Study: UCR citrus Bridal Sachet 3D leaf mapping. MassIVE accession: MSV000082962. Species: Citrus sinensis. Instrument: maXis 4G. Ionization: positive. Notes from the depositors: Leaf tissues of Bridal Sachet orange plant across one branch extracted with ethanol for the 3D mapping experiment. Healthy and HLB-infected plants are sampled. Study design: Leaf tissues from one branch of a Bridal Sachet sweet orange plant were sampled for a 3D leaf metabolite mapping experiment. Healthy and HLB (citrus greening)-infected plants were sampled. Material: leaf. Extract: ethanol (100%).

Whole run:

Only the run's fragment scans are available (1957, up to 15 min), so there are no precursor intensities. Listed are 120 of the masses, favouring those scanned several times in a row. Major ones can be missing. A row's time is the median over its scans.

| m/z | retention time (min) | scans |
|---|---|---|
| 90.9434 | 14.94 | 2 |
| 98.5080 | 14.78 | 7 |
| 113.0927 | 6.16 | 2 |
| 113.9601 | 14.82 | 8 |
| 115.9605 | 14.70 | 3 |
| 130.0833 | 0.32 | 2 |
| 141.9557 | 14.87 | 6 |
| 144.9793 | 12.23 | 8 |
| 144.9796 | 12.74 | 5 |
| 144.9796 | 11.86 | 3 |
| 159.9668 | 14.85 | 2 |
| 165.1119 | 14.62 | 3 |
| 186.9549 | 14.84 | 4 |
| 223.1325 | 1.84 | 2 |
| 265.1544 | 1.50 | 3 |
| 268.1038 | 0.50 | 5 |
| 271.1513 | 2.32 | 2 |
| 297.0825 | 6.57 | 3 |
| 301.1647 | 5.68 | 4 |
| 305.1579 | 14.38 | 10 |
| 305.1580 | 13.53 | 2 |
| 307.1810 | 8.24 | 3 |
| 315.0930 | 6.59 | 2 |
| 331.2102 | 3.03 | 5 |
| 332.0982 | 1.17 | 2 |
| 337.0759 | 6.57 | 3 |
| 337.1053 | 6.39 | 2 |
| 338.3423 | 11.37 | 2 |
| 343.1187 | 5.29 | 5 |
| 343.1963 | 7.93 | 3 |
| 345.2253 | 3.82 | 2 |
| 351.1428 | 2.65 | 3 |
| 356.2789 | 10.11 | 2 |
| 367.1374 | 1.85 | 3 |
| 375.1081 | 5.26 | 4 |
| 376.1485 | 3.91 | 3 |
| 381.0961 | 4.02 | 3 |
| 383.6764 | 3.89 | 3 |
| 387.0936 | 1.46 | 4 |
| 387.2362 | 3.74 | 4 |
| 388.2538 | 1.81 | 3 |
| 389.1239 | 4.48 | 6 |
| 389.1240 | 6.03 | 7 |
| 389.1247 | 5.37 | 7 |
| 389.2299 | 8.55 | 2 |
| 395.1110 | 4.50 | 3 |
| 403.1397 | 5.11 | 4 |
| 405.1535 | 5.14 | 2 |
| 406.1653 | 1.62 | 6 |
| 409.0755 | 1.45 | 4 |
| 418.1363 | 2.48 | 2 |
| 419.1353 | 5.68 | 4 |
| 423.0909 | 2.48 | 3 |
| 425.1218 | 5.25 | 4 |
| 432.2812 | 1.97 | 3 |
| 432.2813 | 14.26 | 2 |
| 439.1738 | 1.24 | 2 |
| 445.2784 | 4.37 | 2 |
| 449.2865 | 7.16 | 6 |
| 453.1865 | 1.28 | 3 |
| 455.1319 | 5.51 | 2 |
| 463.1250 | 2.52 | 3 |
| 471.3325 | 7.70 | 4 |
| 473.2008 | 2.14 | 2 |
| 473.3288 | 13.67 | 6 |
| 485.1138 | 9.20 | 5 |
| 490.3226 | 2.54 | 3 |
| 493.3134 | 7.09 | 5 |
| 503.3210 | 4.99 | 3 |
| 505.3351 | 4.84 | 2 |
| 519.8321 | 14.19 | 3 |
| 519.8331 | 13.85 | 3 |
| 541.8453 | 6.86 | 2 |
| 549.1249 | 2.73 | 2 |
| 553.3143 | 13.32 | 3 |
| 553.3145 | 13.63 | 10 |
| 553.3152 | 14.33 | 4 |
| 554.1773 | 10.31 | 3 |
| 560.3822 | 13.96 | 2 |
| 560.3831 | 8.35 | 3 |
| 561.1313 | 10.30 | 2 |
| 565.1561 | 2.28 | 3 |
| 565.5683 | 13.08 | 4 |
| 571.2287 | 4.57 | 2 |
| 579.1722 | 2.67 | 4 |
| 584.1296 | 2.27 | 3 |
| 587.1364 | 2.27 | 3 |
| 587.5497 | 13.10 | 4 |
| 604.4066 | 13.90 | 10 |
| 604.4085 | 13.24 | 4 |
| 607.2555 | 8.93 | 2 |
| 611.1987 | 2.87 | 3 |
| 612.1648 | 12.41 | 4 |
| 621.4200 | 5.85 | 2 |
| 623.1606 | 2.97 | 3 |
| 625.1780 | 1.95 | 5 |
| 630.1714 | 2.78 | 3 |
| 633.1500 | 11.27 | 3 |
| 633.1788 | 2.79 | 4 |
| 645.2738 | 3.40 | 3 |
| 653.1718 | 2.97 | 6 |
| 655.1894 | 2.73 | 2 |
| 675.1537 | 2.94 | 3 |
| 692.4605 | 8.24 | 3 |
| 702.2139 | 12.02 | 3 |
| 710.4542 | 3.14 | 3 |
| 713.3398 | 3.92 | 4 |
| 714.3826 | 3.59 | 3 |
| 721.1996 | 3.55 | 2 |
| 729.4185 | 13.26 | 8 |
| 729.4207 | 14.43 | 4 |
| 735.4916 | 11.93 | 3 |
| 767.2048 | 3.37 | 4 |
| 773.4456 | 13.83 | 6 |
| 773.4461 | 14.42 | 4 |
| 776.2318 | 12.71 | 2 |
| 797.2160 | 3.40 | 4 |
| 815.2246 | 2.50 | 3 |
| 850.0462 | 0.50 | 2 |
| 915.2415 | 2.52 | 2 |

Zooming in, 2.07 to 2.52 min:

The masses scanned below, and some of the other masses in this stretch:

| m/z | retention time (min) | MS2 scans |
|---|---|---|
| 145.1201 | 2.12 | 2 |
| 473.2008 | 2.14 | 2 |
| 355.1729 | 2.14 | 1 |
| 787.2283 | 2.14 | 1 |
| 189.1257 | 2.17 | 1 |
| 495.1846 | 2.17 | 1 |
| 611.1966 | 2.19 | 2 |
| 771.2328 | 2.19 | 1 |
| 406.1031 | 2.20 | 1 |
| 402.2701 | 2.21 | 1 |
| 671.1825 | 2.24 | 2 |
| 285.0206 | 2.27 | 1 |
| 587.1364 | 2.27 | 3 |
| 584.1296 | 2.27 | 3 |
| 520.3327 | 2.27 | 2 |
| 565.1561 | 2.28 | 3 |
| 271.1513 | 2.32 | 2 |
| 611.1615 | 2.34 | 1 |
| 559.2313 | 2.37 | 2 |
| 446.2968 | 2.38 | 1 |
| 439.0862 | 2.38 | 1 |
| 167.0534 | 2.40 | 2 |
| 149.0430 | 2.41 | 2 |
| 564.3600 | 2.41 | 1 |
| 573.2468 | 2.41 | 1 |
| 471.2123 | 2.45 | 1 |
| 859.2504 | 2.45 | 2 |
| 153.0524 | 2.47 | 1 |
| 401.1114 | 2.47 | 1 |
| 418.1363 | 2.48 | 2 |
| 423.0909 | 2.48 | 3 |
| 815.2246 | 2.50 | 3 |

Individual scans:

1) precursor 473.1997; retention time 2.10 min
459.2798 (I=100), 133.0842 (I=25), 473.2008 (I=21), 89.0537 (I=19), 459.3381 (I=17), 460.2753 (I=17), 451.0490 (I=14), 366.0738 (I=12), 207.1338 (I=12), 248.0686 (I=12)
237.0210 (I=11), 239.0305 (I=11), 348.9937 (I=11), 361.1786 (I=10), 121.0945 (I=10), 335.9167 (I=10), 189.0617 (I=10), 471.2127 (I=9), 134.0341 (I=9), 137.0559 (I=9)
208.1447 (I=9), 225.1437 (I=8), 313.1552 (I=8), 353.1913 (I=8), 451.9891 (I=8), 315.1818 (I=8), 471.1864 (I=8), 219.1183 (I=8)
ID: Best ion formula, uncertain: C22H33O11+. A better scan would help confirm this. Much of the strong signal is not assigned to this ion.

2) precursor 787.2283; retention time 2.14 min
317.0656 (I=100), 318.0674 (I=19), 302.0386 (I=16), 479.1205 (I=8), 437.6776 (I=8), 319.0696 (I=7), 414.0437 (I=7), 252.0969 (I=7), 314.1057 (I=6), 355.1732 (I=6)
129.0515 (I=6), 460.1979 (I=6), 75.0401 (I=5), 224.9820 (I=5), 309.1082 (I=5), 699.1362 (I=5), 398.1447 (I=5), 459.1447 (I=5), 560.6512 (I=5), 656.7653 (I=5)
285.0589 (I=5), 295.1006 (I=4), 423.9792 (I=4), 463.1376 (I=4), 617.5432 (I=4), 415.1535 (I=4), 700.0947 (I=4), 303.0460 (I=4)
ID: Ion C34H43O21+, likely [M+H]+ of C34H42O21; structure open.
Annotated peaks: m/z 699.1362 C29H31O20+ loss of C5H12O; m/z 459.1447 C20H27O12+; m/z 355.1732 C18H27O7+; m/z 317.0656 C16H13O7+; m/z 309.1082 C19H17O4+; m/z 295.1006 C11H19O9+; m/z 285.0589 C12H13O8+
Structure candidates for C34H42O21 [M+H]+, most likely first: COc1cc(-c2oc3cc(O)cc(O)c3c(=O)c2OC2OC(COC3OC(C)C(O)C(OC4OC(CO)C(O)C(O)C4O)C3O)C(O)C(O)C2O)ccc1O (8%); COc1cc(-c2oc3cc(O)cc(O)c3c(=O)c2OC2OC(COC3OC(C)C(O)C(O)C3O)C(O)C(O)C2OC2OC(CO)C(O)C(O)C2O)ccc1O (7%); COc1ccc(-c2oc3cc(OC4OC(CO)C(O)C(O)C4O)cc(O)c3c(=O)c2OC2OC(COC3OC(C)C(O)C(O)C3O)C(O)C(O)C2O)cc1O (5%); other (80%)

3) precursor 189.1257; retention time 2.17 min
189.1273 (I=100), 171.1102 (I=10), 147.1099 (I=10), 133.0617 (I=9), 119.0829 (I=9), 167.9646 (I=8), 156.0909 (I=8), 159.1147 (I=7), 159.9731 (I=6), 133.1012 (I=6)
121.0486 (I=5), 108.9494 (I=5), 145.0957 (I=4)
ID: Ion formula C13H17O+; adduct and structure open. A better scan would help confirm this.

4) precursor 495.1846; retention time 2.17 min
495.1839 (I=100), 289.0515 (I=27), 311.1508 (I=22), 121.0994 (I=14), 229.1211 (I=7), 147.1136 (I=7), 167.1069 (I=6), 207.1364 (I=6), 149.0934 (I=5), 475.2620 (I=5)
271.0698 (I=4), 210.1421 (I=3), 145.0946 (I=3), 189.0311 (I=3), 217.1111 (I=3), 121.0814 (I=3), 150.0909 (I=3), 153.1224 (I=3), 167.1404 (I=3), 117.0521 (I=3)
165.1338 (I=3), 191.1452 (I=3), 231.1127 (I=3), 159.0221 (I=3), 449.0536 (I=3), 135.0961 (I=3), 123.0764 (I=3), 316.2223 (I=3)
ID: Best ion formula, uncertain: C24H31O11+. A better scan would help confirm this.

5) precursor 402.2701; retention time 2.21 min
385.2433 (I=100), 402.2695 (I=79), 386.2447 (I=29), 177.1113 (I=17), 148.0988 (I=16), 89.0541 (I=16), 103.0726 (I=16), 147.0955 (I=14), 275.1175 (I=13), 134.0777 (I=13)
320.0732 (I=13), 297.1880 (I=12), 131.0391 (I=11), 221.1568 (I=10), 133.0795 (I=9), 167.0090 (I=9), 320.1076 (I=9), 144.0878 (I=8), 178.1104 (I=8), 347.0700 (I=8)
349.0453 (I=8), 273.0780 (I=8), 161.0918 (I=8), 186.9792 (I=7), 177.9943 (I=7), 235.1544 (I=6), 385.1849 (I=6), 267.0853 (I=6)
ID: Ion formula C17H40NO9+; adduct and structure open. A better scan would help confirm this.

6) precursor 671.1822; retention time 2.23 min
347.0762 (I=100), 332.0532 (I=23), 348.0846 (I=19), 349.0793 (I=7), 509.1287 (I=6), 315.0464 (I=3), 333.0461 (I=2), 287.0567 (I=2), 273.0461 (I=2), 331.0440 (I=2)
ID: Ion C29H35O18+, likely [M+H]+ of C29H34O18; structure open. Class: Flavonoids.
Annotated peaks: m/z 509.1287 C23H25O13+ loss of C6H10O5; m/z 347.0762 C17H15O8+
Structure candidates for C29H34O18 [M+H]+, most likely first: COc1cc(-c2oc3cc(O)c(OC)c(O)c3c(=O)c2OC2OC(COC3OC(CO)C(O)C(O)C3O)C(O)C(O)C2O)ccc1O (8%); Limocitrin 3-O-sophoroside, COc1cc(-c2oc3c(OC)c(O)cc(O)c3c(=O)c2OC2OC(CO)C(O)C(O)C2OC2OC(CO)C(O)C(O)C2O)ccc1O (3%); COc1cc(-c2oc3c(OC)c(O)cc(O)c3c(=O)c2OC2OC(COC3OC(CO)C(O)C(O)C3O)C(O)C(O)C2O)ccc1O (in silico) (3%); other (86%)

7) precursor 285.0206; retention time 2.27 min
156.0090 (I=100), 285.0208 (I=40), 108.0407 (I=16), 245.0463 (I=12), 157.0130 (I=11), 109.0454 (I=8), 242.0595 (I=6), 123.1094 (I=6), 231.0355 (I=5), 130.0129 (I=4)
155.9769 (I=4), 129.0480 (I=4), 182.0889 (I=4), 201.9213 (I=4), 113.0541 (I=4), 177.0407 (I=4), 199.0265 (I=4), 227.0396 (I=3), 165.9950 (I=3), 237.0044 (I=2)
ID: Tentatively Sulfachloropyridazine, Nc1ccc(S(=O)(=O)Nc2ccc(Cl)nn2)cc1 (C10H9ClN4O2S, [M+H]+).
Structure candidates for C10H9ClN4O2S [M+H]+, most likely first: Sulfachloropyridazine, Nc1ccc(S(=O)(=O)Nc2ccc(Cl)nn2)cc1 (62%); other (38%)

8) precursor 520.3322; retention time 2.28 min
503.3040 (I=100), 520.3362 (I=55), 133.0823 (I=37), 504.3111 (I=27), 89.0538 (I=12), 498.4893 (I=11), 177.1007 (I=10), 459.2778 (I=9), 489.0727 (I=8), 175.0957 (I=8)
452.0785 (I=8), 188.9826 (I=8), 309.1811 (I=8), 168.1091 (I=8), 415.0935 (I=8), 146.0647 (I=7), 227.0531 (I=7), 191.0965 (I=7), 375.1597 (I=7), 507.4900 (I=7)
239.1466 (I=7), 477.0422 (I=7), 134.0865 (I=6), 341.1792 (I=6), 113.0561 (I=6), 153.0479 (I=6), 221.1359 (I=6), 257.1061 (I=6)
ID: [M+NH4]+ of C22H46O12, probably undecaethylene glycol, OCCOCCOCCOCCOCCOCCOCCOCCOCCOCCOCCO. A better scan would help confirm this.
Annotated peaks: m/z 520.3362 C22H50NO12+ precursor; m/z 503.3040 C22H47O12+ loss of NH3; m/z 459.2778 C20H43O11+ (piece *OCCOCCOCCOCCOCCOCCOCCOCCOCCOCCO); m/z 239.1466 C10H23O6+ (piece *OCCOCCOCCOCCOCCO); m/z 227.0531 C10H11O6+; m/z 221.1359 C10H21O5+ (piece *CCOCCOCCOCCOCCO); m/z 175.0957 C8H15O4+
Structure candidates for C22H46O12 [M+NH4]+, most likely first: undecaethylene glycol, OCCOCCOCCOCCOCCOCCOCCOCCOCCOCCOCCO (83%); other (17%)

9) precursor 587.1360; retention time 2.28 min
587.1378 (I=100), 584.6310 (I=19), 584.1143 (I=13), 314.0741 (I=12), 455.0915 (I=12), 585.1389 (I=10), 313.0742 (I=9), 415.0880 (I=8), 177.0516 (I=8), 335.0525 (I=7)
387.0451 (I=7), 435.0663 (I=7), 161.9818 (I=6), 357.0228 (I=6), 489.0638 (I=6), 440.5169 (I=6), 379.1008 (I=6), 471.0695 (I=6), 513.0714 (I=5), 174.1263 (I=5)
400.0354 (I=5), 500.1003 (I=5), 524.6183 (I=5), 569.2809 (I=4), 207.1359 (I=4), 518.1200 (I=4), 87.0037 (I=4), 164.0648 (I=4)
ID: Best ion formula, uncertain: C26H28NaO14+.
Annotated peaks: m/z 587.1378 C26H28NaO14+ precursor; m/z 455.0915 C21H20NaO10+ loss of C5H8O4; m/z 415.0880 C17H19O12+ loss of C9H9NaO2; m/z 177.0516 C8H10NaO3+; m/z 87.0037 CH4NaO3+

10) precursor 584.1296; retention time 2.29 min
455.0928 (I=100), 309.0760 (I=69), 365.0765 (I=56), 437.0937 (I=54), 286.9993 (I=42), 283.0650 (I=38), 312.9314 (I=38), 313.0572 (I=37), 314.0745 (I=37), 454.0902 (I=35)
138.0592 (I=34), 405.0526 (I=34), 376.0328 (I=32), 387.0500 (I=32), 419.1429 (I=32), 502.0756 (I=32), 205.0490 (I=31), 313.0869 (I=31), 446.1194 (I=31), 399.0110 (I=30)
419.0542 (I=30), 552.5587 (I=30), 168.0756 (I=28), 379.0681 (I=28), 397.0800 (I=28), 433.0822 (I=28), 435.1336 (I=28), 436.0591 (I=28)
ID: Ranked ion formulas (unconfirmed): C21H32NO14P2+, score 0.09. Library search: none.

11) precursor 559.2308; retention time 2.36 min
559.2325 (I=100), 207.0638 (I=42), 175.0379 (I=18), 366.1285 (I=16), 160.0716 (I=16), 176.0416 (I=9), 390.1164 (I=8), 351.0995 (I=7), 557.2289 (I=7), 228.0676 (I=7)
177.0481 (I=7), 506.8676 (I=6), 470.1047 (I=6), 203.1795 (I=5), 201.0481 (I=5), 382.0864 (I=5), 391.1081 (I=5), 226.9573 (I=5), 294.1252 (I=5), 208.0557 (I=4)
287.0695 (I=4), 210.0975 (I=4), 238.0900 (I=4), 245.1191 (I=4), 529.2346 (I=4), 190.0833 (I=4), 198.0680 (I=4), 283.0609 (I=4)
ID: Ion C28H35N2O10+, likely [M+H]+ of C28H34N2O10; structure open. A better scan would help confirm this.
Annotated peaks: m/z 390.1164 C19H20NO8+ loss of C9H15NO2; m/z 294.1252 C22H16N+; m/z 283.0609 C16H11O5+; m/z 238.0900 C8H16NO7+; m/z 210.0975 C7H16NO6+; m/z 207.0638 C11H11O4+; m/z 203.1795 C15H23+; m/z 201.0481 C7H9N2O5+; m/z 175.0379 C10H7O3+
Structure candidates for C28H34N2O10 [M+H]+, most likely first: CNCCc1c[nH]c2ccc(OC3OC(COC(=O)C=Cc4cc(OC)c(O)c(OC)c4)C(O)C(O)C3O)cc12 (in silico) (12%); other (88%)

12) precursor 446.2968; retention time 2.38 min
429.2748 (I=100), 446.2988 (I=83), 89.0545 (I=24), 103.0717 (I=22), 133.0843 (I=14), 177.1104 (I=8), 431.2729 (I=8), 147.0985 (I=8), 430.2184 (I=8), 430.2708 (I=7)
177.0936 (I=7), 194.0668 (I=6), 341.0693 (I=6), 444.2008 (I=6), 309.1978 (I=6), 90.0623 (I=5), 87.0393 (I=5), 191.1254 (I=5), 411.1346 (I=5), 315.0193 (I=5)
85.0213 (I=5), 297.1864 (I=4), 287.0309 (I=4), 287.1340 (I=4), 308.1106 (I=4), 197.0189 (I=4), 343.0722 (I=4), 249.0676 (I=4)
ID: Ion formula C19H44NO10+; adduct and structure open. A better scan would help confirm this.

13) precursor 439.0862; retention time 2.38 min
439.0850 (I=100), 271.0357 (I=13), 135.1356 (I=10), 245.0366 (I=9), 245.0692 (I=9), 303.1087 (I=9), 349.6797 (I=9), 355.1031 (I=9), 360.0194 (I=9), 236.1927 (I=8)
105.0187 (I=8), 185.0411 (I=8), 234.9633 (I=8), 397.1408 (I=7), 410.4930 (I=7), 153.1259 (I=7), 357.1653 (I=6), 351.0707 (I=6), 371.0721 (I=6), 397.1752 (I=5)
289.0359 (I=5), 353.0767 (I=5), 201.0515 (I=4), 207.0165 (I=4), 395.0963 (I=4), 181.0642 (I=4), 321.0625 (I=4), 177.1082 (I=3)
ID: Best ion formula, uncertain: C17H20NaO12+. This ion alone may not settle the call.

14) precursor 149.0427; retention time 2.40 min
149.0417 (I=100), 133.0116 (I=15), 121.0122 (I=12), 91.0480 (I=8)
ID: Best ion formula, uncertain: C4H6N4NaO+. A better scan would help confirm this.

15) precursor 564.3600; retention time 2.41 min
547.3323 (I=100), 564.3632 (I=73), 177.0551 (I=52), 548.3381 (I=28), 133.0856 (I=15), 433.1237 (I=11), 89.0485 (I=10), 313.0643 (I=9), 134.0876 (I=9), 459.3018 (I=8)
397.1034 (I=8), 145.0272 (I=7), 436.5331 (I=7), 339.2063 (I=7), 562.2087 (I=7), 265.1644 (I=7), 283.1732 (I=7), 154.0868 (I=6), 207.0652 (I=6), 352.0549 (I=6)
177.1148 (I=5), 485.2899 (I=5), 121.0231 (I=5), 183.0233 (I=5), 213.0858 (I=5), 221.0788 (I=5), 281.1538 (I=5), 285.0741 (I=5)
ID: Losses from the precursor: NH3 to 547.3323. By mass alone: 154.0868 C8H12NO2+. No formula scored well. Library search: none.

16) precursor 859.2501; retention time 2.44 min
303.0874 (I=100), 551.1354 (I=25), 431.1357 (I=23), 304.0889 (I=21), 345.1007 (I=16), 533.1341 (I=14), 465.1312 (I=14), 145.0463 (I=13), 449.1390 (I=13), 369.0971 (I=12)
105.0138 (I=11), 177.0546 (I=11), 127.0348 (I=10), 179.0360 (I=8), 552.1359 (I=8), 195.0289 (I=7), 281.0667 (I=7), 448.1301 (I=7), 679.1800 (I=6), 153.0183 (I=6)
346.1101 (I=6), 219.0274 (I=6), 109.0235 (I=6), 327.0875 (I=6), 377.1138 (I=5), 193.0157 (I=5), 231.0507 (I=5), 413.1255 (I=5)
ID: Ion C37H47O23+, likely [M+H]+ of C37H46O23; structure open. Class: Flavonoids.
Annotated peaks: m/z 679.1800 C31H35O17+ loss of C6H12O6; m/z 551.1354 C25H27O14+; m/z 533.1341 C18H29O18+; m/z 465.1312 C29H21O6+; m/z 377.1138 C26H17O3+; m/z 369.0971 C20H17O7+; m/z 345.1007 C11H21O12+; m/z 327.0875 C18H15O6+; m/z 303.0874 C16H15O6+; m/z 281.0667 C13H13O7+; m/z 231.0507 C9H11O7+; m/z 219.0274 C11H7O5+; m/z 195.0289 C9H7O5+; m/z 177.0546 C10H9O3+; m/z 153.0183 C7H5O4+

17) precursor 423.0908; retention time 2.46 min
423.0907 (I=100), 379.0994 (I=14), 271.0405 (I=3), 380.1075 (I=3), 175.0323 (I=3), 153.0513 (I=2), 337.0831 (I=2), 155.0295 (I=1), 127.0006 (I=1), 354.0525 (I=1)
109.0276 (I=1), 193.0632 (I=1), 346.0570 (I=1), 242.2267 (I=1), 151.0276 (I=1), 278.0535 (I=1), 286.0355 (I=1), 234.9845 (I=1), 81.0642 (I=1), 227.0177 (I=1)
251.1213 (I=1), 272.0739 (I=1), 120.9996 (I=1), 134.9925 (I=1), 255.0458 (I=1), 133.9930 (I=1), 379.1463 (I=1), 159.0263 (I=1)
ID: Best ion formula, uncertain: C17H20NaO11+.
Annotated peaks: m/z 423.0907 C17H20NaO11+ precursor; m/z 379.0994 C16H20NaO9+ loss of CO2; m/z 271.0405 C9H12NaO8+ loss of C8H8O3; m/z 255.0458 C9H12NaO7+ loss of C8H8O4; m/z 227.0177 C9H7O7+ loss of C8H13NaO4; m/z 159.0263 C4H8NaO5+; m/z 155.0295 C5H8NaO4+; m/z 153.0513 C6H10NaO3+; m/z 134.9925 C3H3O6+; m/z 109.0276 C6H5O2+

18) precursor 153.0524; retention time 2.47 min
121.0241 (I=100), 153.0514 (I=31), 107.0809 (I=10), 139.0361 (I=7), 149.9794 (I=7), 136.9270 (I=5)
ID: Best ion formula, uncertain: C6H10NaO3+.
Annotated peaks: m/z 153.0514 C6H10NaO3+ precursor; m/z 139.0361 C5H8NaO3+ loss of CH2; m/z 121.0241 C5H6NaO2+ loss of CH4O
Structure candidates for C6H10O3 [M+Na]+, most likely first: Methyl levulinate, COC(=O)CCC(C)=O (44%); other (56%)

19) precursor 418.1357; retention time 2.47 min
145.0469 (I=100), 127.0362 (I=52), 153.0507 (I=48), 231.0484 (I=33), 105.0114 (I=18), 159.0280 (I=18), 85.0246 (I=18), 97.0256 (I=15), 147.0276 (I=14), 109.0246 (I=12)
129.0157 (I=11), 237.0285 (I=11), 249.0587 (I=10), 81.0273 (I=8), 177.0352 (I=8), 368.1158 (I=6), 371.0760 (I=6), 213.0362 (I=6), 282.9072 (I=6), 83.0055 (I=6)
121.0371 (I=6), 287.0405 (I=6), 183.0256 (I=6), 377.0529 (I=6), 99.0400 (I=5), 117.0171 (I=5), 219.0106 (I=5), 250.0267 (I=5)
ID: Best ion formula, uncertain: C17H24NO11+. A better scan would help confirm this. Much of the strong signal is not assigned to this ion.

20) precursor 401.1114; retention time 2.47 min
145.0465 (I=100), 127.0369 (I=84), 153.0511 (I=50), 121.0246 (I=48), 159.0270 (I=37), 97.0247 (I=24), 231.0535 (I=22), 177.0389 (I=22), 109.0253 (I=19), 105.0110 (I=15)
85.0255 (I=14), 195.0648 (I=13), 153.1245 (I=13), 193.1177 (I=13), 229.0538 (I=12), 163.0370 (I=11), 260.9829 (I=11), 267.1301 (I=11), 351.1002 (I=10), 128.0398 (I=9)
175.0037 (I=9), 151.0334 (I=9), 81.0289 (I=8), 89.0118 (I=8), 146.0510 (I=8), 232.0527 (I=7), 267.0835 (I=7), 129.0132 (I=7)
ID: Best ion formula, uncertain: C17H21O11+. A better scan would help confirm this. Much of the strong signal is not assigned to this ion.

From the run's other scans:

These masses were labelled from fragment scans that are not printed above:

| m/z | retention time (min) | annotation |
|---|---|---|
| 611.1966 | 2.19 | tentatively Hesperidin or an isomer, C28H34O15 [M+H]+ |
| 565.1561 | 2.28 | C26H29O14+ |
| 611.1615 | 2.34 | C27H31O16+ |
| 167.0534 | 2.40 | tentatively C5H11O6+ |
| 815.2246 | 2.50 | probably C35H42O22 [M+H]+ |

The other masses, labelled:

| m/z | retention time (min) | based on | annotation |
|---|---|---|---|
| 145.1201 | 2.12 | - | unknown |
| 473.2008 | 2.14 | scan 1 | tentatively C22H33O11+ (the spectrum may be mixed) |
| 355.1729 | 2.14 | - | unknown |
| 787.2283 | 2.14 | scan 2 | probably C34H42O21 [M+H]+ |
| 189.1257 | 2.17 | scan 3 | probably C13H17O+ |
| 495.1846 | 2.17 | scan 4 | tentatively C24H31O11+ |
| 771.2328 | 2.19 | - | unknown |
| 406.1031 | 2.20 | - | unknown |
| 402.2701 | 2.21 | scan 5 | probably C17H40NO9+, in a PEG-type series, so probably a contaminant |
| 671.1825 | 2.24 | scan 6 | probably C29H34O18 [M+H]+ |
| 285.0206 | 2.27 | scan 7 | tentatively Sulfachloropyridazine, C10H9ClN4O2S [M+H]+, often an added standard |
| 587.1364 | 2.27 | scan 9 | tentatively C26H28NaO14+ |
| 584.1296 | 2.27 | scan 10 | unknown |
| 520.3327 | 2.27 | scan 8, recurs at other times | likely undecaethylene glycol, C22H46O12 [M+NH4]+, usually a lab contaminant (perhaps background, or a peak's tail) |
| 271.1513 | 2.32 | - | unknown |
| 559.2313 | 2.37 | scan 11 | probably C28H34N2O10 [M+H]+ |
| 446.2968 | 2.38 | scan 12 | probably C19H44NO10+, in a PEG-type series, so probably a contaminant |
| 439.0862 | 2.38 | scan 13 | tentatively C17H20NaO12+ |
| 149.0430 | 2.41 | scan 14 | tentatively C4H6N4NaO+ |
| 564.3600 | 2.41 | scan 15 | unknown |
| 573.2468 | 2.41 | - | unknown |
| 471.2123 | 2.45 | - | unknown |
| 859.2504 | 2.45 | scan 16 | probably C37H46O23 [M+H]+ |
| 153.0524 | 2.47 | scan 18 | tentatively C6H10NaO3+ |
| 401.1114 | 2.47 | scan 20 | tentatively C17H21O11+ (the spectrum may be mixed) |
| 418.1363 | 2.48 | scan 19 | tentatively C17H24NO11+ (the spectrum may be mixed) |
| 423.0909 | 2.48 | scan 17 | tentatively C17H20NaO11+ |